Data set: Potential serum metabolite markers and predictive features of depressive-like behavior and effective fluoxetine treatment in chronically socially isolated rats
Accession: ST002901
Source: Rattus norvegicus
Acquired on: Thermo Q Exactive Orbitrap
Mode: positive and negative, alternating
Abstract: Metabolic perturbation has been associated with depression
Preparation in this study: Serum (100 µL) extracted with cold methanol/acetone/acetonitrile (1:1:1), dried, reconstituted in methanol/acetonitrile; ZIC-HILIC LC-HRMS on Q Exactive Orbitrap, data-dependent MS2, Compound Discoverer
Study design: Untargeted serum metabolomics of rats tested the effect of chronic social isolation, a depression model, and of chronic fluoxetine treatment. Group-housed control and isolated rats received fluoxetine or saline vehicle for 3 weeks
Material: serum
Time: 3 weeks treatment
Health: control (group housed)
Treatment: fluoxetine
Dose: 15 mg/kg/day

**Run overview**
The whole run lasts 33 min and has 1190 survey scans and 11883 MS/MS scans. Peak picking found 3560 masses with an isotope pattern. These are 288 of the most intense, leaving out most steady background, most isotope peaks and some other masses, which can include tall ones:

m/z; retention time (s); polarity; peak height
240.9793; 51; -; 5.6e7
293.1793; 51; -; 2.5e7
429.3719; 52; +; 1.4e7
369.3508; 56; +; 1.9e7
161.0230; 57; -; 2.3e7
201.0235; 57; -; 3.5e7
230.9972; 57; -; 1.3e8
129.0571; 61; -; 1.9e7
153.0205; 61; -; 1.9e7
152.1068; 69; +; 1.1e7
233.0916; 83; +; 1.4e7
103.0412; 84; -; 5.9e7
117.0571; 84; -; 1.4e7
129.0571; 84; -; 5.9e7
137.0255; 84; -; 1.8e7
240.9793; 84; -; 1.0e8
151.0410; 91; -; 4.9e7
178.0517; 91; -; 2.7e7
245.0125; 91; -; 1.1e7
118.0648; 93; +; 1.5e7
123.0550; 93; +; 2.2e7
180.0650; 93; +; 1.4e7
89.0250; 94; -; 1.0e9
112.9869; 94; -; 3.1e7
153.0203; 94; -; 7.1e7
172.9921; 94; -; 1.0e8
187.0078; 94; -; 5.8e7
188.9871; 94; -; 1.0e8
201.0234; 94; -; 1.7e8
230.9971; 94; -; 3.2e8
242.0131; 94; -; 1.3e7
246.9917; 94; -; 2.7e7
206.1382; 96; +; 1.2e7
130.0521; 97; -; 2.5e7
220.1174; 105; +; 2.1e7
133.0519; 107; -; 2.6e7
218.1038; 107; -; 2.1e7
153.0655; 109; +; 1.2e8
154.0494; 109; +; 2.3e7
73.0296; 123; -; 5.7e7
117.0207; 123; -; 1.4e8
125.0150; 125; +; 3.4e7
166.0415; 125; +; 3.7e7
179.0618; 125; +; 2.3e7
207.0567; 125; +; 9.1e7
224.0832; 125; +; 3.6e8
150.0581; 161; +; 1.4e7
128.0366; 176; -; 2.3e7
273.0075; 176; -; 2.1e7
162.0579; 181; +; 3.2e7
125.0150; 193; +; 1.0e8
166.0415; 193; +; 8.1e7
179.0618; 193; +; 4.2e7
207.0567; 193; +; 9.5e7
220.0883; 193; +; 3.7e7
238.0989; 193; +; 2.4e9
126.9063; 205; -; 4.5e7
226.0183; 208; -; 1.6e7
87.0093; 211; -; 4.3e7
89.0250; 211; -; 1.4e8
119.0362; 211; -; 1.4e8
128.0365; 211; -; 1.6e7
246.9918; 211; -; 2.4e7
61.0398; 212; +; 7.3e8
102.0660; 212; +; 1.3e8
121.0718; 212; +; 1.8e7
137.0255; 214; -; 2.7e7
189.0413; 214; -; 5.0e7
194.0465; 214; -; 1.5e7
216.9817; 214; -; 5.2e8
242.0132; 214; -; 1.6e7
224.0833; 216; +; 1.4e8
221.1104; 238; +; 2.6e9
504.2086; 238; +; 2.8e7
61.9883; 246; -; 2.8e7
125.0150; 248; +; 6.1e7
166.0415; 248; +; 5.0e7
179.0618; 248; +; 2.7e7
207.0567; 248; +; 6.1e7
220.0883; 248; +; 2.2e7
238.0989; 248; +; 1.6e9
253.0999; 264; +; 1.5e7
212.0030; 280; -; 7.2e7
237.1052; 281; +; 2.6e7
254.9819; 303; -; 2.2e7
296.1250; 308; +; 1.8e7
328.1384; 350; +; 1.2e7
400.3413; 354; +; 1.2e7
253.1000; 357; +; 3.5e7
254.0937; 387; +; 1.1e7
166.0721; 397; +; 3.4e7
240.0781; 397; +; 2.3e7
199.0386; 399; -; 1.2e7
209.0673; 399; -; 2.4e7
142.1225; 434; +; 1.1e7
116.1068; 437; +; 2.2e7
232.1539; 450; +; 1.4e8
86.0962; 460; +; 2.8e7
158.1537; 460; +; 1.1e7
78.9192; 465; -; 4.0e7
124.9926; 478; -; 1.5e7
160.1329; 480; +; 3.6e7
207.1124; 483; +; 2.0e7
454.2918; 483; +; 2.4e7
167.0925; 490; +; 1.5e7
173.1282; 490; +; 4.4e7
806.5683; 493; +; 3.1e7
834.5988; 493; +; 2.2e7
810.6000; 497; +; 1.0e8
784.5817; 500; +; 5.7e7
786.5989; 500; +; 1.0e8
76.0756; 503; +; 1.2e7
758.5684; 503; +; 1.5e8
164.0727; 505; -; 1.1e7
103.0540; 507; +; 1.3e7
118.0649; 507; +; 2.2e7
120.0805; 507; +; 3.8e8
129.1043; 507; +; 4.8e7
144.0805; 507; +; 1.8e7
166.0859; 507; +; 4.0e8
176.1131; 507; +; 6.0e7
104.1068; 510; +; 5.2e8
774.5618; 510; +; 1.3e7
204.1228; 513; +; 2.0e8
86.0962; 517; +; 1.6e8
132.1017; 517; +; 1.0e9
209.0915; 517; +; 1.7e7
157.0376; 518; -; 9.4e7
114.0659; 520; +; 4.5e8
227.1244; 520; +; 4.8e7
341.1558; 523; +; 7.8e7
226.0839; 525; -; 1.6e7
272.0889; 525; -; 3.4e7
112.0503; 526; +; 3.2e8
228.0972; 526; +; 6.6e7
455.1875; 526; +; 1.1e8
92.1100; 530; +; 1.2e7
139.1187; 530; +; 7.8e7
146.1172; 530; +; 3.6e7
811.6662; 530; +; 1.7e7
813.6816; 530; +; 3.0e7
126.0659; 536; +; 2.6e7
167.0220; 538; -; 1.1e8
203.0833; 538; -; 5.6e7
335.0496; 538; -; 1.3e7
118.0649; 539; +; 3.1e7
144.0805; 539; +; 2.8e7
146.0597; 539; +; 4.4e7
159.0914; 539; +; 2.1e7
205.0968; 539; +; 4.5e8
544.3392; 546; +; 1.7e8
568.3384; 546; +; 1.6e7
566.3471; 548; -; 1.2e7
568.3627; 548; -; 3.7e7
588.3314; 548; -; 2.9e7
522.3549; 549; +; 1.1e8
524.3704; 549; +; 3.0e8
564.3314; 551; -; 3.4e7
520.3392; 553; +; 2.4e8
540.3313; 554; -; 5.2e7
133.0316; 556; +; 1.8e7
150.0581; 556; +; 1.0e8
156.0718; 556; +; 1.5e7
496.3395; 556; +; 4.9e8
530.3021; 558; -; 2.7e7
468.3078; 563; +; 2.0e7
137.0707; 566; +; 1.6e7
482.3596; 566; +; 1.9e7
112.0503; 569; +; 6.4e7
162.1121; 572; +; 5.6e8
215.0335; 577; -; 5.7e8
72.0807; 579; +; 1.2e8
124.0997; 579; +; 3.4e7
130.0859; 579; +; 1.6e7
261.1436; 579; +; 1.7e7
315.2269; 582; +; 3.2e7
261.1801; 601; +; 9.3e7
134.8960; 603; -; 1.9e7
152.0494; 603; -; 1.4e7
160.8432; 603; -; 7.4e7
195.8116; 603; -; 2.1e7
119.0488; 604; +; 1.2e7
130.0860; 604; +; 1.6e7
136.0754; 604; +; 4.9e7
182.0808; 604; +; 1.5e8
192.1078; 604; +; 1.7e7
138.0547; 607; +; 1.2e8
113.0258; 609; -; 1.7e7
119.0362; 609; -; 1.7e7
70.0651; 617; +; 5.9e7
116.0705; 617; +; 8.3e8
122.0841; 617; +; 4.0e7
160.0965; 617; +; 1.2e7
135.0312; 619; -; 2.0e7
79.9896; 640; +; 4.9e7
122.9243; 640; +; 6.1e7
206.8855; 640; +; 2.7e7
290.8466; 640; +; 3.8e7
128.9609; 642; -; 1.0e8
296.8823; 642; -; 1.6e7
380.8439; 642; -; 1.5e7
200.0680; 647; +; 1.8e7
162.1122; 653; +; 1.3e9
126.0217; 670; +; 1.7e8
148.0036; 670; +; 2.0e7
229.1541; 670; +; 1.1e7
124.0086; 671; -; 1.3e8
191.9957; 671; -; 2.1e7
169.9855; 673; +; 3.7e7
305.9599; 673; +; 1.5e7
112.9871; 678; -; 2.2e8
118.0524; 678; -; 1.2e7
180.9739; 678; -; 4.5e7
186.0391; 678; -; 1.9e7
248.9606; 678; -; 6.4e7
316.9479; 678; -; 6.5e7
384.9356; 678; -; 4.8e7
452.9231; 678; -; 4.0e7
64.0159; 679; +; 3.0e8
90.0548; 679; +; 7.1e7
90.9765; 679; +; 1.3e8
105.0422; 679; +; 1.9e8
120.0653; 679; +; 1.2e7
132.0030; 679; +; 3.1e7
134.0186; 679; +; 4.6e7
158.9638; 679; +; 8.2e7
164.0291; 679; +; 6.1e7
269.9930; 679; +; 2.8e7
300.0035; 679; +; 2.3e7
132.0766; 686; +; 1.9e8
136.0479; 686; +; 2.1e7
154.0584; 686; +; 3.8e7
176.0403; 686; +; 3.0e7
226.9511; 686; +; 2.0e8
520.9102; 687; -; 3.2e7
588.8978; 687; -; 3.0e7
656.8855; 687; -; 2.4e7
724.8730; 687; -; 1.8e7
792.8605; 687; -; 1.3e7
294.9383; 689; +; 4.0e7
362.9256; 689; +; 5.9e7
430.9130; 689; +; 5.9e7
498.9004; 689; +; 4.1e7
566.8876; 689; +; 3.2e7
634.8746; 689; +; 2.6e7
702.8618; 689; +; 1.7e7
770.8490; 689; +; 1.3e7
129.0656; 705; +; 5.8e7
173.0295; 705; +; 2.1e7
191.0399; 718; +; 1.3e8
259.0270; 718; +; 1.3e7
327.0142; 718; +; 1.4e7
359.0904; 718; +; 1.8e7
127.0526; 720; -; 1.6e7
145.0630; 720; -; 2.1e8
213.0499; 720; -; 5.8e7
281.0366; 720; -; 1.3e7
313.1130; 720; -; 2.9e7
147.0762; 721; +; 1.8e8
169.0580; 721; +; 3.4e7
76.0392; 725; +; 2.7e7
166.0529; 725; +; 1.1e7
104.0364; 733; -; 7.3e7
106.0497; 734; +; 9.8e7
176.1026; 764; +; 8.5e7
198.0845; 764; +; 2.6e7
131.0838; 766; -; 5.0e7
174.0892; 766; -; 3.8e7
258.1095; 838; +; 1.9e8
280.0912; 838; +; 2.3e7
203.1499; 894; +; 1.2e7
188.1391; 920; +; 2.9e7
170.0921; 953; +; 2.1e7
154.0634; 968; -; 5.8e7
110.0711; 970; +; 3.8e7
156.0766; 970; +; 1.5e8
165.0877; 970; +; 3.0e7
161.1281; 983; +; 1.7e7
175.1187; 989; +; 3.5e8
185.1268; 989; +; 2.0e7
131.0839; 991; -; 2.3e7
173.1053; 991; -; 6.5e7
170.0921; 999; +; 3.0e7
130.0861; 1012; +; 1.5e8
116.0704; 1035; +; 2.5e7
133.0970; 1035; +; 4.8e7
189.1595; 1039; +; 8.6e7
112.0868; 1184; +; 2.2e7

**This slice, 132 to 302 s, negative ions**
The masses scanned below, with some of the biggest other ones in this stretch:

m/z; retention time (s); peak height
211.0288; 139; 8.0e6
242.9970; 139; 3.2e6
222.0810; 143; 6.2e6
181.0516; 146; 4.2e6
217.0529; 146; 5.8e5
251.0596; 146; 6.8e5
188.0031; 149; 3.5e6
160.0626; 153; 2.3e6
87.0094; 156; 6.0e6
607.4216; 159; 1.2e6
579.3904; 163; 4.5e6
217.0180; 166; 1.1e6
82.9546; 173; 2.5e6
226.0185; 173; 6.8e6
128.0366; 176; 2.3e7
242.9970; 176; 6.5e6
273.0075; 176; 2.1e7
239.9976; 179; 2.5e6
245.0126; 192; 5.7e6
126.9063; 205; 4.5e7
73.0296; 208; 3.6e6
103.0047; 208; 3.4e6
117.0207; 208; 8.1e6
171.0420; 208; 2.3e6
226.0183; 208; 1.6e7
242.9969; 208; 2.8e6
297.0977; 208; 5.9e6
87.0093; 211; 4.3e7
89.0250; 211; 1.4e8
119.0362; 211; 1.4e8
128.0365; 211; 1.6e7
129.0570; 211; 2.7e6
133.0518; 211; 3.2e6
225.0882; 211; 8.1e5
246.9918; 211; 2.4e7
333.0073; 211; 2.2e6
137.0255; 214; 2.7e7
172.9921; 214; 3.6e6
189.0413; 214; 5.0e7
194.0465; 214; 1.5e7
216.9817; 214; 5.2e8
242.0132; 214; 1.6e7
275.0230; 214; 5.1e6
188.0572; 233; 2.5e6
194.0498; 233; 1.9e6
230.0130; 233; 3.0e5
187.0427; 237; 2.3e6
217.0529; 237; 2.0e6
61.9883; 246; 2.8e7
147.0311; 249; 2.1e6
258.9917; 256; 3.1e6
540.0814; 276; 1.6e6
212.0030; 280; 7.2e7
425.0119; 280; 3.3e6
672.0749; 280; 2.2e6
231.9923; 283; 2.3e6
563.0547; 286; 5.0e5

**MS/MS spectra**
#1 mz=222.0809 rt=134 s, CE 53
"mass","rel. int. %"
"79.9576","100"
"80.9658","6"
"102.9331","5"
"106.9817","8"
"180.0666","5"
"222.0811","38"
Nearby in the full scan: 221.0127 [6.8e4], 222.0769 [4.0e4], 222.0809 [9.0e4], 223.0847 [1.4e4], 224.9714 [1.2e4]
Likely inorganic or metal-containing ion. Estimated probability 0.80.

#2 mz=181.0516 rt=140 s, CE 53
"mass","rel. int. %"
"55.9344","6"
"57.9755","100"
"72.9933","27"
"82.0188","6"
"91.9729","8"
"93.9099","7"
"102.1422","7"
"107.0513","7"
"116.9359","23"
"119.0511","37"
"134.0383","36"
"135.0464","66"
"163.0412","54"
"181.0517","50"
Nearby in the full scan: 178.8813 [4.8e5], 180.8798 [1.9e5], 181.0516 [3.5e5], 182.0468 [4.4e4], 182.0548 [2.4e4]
Precursor loses H2O to 163.0412, CH2O2 to 135.0464. No formula scored well. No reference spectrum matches.

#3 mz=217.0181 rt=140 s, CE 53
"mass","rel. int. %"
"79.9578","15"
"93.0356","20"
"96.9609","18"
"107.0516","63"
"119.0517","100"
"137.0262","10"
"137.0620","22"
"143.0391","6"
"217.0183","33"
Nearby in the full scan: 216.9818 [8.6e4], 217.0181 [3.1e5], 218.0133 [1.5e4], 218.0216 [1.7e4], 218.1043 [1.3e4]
Composition C8H9O5S-; not identified further. Estimated probability 0.97.
Peaks: 217.0183 C8H9O5S- (precursor); 137.0620 C8H9O2-; 107.0516 C7H7O-; 96.9609 HO4S-; 93.0356 C6H5O-

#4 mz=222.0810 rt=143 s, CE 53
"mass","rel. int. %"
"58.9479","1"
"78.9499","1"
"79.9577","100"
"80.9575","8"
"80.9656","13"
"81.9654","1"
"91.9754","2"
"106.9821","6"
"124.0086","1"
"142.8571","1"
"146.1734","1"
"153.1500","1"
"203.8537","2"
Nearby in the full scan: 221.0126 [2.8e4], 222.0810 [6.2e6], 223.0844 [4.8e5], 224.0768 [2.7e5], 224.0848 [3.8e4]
Likely inorganic or metal-containing ion. Estimated probability 0.80.

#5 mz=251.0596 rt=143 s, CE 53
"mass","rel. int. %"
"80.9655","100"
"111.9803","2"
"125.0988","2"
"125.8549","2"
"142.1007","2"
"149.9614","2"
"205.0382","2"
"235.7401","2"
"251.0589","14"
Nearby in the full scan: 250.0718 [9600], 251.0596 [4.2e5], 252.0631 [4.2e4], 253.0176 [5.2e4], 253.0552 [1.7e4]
Ion C9H15O6S-, likely [M-H]- of C9H16O6S; structure open. This scan alone may not settle the call. Estimated probability 0.89.
Peaks: 251.0589 C9H15O6S- (precursor); 80.9655 HO3S-

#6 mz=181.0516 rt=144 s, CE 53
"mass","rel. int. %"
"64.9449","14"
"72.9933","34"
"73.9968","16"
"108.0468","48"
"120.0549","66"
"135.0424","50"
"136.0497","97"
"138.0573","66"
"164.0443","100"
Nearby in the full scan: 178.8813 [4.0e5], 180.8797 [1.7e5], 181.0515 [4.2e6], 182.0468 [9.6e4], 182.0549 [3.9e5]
Best ion formula, uncertain: C9H9O4-. Much of the strong signal is not assigned to this ion.

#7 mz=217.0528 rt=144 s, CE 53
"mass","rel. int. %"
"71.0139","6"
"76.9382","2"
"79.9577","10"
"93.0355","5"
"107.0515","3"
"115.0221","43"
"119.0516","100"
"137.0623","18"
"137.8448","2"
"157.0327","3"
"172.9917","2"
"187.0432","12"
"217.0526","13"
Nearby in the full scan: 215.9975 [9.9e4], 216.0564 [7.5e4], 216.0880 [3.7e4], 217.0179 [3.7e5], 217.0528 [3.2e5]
No formula scored well. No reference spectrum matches. The spectrum may be mixed.

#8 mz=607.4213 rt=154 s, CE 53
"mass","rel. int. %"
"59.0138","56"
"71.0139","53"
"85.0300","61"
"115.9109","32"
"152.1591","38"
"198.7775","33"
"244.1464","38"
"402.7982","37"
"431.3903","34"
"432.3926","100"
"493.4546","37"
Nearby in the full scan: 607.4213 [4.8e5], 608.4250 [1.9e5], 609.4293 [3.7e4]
Best ion formula, uncertain: C35H59O8-. This scan alone may not settle the call. Much of the strong signal is not assigned to this ion.

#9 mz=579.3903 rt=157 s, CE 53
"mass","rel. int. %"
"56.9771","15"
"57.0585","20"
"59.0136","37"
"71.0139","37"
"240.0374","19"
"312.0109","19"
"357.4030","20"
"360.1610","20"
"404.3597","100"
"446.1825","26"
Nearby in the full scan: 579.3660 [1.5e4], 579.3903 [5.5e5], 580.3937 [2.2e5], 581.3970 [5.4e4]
Composition C33H55O8-; not identified further. This scan alone may not settle the call. Much of the strong signal is not assigned to this ion.

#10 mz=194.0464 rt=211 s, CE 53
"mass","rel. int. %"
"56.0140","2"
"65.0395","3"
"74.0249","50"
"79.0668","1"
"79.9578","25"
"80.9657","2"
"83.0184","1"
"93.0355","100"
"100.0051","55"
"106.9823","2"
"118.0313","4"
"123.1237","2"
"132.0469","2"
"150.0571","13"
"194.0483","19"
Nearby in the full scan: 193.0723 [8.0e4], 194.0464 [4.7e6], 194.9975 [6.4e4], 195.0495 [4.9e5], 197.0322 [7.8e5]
Composition C9H8NO4-; not identified further. Estimated probability 1.00.
Peaks: 194.0483 C9H8NO4- (precursor); 150.0571 C8H8NO2-; 100.0051 C3H2NO3-; 93.0355 C6H5O-; 74.0249 C2H4NO2-

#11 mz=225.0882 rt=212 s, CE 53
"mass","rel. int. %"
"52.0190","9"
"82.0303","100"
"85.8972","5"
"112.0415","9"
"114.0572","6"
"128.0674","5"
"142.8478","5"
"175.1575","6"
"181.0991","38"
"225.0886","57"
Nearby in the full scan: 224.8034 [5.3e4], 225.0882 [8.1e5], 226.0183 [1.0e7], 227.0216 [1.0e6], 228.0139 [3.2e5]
Ion C10H13N2O4-, likely [M-H]- of C10H14N2O4; structure open. Estimated probability 0.94. Class: Carboxylic acids and derivatives.
Candidates for C10H14N2O4 [M-H]-, with the chance of each: PyroGlu-Pro, O=C1CCC(C(=O)N2CCCC2C(=O)O)N1: 0.46; O=C(O)C1CCC(=O)N1C(=O)C1CCCN1: 0.09; CC1NC(C(=O)N2CCCC2C(=O)O)=CO1: 0.05; Cc1ocnc1C(=O)NC(C(=O)O)C(C)C: 0.04; Cc1coc(C(=O)NC(C(=O)O)C(C)C)n1: 0.04; something else: 0.32
Peaks: 225.0886 C10H13N2O4- (precursor); 181.0991 C9H13N2O2-; 114.0572 C5H8NO2-; 112.0415 C5H6NO2-; 82.0303 C4H4NO-; 52.0190 C3H2N-

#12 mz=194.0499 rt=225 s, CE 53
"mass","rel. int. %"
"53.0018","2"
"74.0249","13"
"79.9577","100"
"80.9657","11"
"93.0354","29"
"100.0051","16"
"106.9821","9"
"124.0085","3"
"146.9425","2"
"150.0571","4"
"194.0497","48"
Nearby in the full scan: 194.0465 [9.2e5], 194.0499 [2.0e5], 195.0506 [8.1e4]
No formula scored well. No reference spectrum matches. The spectrum may be mixed.

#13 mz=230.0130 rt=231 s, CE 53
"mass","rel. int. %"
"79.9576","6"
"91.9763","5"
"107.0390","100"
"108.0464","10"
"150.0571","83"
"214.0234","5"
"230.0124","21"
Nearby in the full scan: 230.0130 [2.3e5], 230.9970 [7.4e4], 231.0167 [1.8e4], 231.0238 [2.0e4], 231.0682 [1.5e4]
[M-H]- of C8H9NO5S: Paracetamol sulfate, CC(=O)Nc1ccc(OS(=O)(=O)O)cc1. Estimated probability 0.93.
Candidates for C8H9NO5S [M-H]-, with the chance of each: Paracetamol sulfate, CC(=O)Nc1ccc(OS(=O)(=O)O)cc1: 0.93; something else: 0.07
Peaks: 230.0124 C8H8NO5S- (precursor); 150.0571 C8H8NO2- (*Oc1ccc(NC(C)=O)cc1); 108.0464 C6H6NO-; 107.0390 C6H5NO-•

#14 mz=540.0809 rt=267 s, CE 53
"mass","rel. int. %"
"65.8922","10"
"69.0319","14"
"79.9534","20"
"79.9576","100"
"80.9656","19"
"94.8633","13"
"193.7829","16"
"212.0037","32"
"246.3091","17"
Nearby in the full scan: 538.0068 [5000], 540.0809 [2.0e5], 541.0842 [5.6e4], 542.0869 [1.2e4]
Likely inorganic or metal-containing ion. Estimated probability 0.65.

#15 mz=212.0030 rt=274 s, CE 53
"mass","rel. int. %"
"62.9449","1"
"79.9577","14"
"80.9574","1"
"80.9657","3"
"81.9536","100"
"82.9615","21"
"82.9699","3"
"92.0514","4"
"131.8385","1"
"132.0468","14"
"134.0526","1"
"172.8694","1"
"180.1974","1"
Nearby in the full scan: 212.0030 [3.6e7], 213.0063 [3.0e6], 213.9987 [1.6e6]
Likely inorganic or metal-containing ion. Estimated probability 0.80.

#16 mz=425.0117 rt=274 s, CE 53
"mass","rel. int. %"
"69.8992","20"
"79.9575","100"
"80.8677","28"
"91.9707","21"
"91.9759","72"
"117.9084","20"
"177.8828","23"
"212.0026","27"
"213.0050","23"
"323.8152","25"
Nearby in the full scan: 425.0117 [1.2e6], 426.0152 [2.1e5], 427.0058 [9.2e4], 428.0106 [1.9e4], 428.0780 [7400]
Likely inorganic or metal-containing ion. This scan alone may not settle the call. Estimated probability 0.78.

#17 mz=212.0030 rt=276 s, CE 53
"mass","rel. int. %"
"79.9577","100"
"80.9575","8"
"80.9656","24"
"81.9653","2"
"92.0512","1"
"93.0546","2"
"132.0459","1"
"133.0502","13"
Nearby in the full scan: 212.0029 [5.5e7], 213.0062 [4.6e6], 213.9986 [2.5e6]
Likely inorganic or metal-containing ion. Estimated probability 0.80.

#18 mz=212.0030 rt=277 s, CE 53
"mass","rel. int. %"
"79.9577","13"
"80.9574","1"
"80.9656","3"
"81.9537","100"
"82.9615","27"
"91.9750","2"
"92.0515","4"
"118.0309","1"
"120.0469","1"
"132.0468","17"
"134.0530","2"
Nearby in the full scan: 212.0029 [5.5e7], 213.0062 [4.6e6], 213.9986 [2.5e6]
Likely inorganic or metal-containing ion. Estimated probability 0.80.

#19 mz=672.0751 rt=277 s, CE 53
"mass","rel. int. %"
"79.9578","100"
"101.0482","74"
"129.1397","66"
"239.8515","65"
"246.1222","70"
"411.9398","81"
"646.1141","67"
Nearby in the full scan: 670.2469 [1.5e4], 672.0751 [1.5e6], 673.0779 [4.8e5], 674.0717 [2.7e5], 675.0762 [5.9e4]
Likely inorganic or metal-containing ion. This scan alone may not settle the call. Estimated probability 0.78.

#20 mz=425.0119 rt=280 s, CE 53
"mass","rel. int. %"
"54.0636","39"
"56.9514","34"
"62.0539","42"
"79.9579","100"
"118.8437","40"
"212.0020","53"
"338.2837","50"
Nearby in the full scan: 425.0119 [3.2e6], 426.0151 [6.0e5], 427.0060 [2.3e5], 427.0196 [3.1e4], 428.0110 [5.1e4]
Best ion formula, uncertain: C16H13N2O8S2-. This scan alone may not settle the call. Much of the strong signal is not assigned to this ion.

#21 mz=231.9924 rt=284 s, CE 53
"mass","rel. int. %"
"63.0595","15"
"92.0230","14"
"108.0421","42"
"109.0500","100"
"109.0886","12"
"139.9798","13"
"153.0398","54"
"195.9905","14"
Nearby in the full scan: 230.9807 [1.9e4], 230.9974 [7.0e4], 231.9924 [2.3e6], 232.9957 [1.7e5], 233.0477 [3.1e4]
Composition C7H6NO6S-; not identified further. This scan alone may not settle the call. Much of the strong signal is not assigned to this ion.

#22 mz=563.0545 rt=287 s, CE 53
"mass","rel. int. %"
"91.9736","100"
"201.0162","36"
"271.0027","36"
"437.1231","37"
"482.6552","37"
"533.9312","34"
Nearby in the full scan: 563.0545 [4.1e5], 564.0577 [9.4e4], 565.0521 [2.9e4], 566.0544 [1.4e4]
Likely inorganic or metal-containing ion. This scan alone may not settle the call. Estimated probability 0.78.

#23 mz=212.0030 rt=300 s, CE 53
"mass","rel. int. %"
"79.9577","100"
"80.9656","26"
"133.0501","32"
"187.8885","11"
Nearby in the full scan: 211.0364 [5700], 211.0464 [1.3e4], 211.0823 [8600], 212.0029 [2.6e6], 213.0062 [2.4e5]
Likely inorganic or metal-containing ion. Estimated probability 0.80.

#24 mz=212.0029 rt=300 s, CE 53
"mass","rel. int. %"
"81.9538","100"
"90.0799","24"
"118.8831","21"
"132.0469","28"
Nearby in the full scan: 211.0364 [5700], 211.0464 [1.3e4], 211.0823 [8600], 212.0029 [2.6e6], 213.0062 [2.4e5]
Likely inorganic or metal-containing ion. This scan alone may not settle the call. Estimated probability 0.78.

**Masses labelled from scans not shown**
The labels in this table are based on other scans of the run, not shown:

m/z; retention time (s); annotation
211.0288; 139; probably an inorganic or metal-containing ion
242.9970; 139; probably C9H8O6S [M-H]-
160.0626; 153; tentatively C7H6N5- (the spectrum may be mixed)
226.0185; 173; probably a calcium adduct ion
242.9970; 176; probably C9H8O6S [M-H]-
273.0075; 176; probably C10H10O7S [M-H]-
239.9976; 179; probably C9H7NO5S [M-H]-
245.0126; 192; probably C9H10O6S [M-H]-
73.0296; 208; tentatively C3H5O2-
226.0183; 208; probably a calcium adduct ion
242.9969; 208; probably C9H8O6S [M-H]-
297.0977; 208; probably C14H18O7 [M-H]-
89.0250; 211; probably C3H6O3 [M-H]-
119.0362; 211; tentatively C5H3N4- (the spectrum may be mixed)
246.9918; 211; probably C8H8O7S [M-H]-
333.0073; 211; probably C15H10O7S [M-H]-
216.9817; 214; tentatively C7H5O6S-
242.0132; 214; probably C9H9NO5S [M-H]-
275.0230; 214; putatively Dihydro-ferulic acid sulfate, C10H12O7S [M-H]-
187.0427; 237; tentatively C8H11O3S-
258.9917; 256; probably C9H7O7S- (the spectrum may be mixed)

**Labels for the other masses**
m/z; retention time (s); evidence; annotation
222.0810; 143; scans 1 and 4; probably an inorganic or metal-containing ion
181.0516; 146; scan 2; no label
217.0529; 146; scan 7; no label
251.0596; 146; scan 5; probably C9H16O6S [M-H]-
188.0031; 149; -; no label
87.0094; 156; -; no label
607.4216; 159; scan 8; tentatively C35H59O8- (the spectrum may be mixed)
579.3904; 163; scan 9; probably C33H55O8- (the spectrum may be mixed)
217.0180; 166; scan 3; C8H9O5S-
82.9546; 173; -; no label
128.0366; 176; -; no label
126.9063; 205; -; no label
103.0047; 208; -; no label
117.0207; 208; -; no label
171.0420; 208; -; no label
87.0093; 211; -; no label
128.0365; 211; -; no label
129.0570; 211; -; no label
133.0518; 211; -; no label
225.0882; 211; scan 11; probably C10H14N2O4 [M-H]-
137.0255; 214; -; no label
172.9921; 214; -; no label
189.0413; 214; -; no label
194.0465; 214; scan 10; C9H8NO4-
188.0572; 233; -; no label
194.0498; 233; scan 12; no label
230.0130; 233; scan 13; Paracetamol sulfate, C8H9NO5S [M-H]-
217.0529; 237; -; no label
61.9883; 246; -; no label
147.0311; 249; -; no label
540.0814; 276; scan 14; probably an inorganic or metal-containing ion
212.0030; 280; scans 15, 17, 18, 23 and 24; probably an inorganic or metal-containing ion
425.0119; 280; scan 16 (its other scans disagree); probably an inorganic or metal-containing ion
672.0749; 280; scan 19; probably an inorganic or metal-containing ion
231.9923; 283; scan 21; probably C7H6NO6S- (the spectrum may be mixed)
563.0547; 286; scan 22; probably an inorganic or metal-containing ion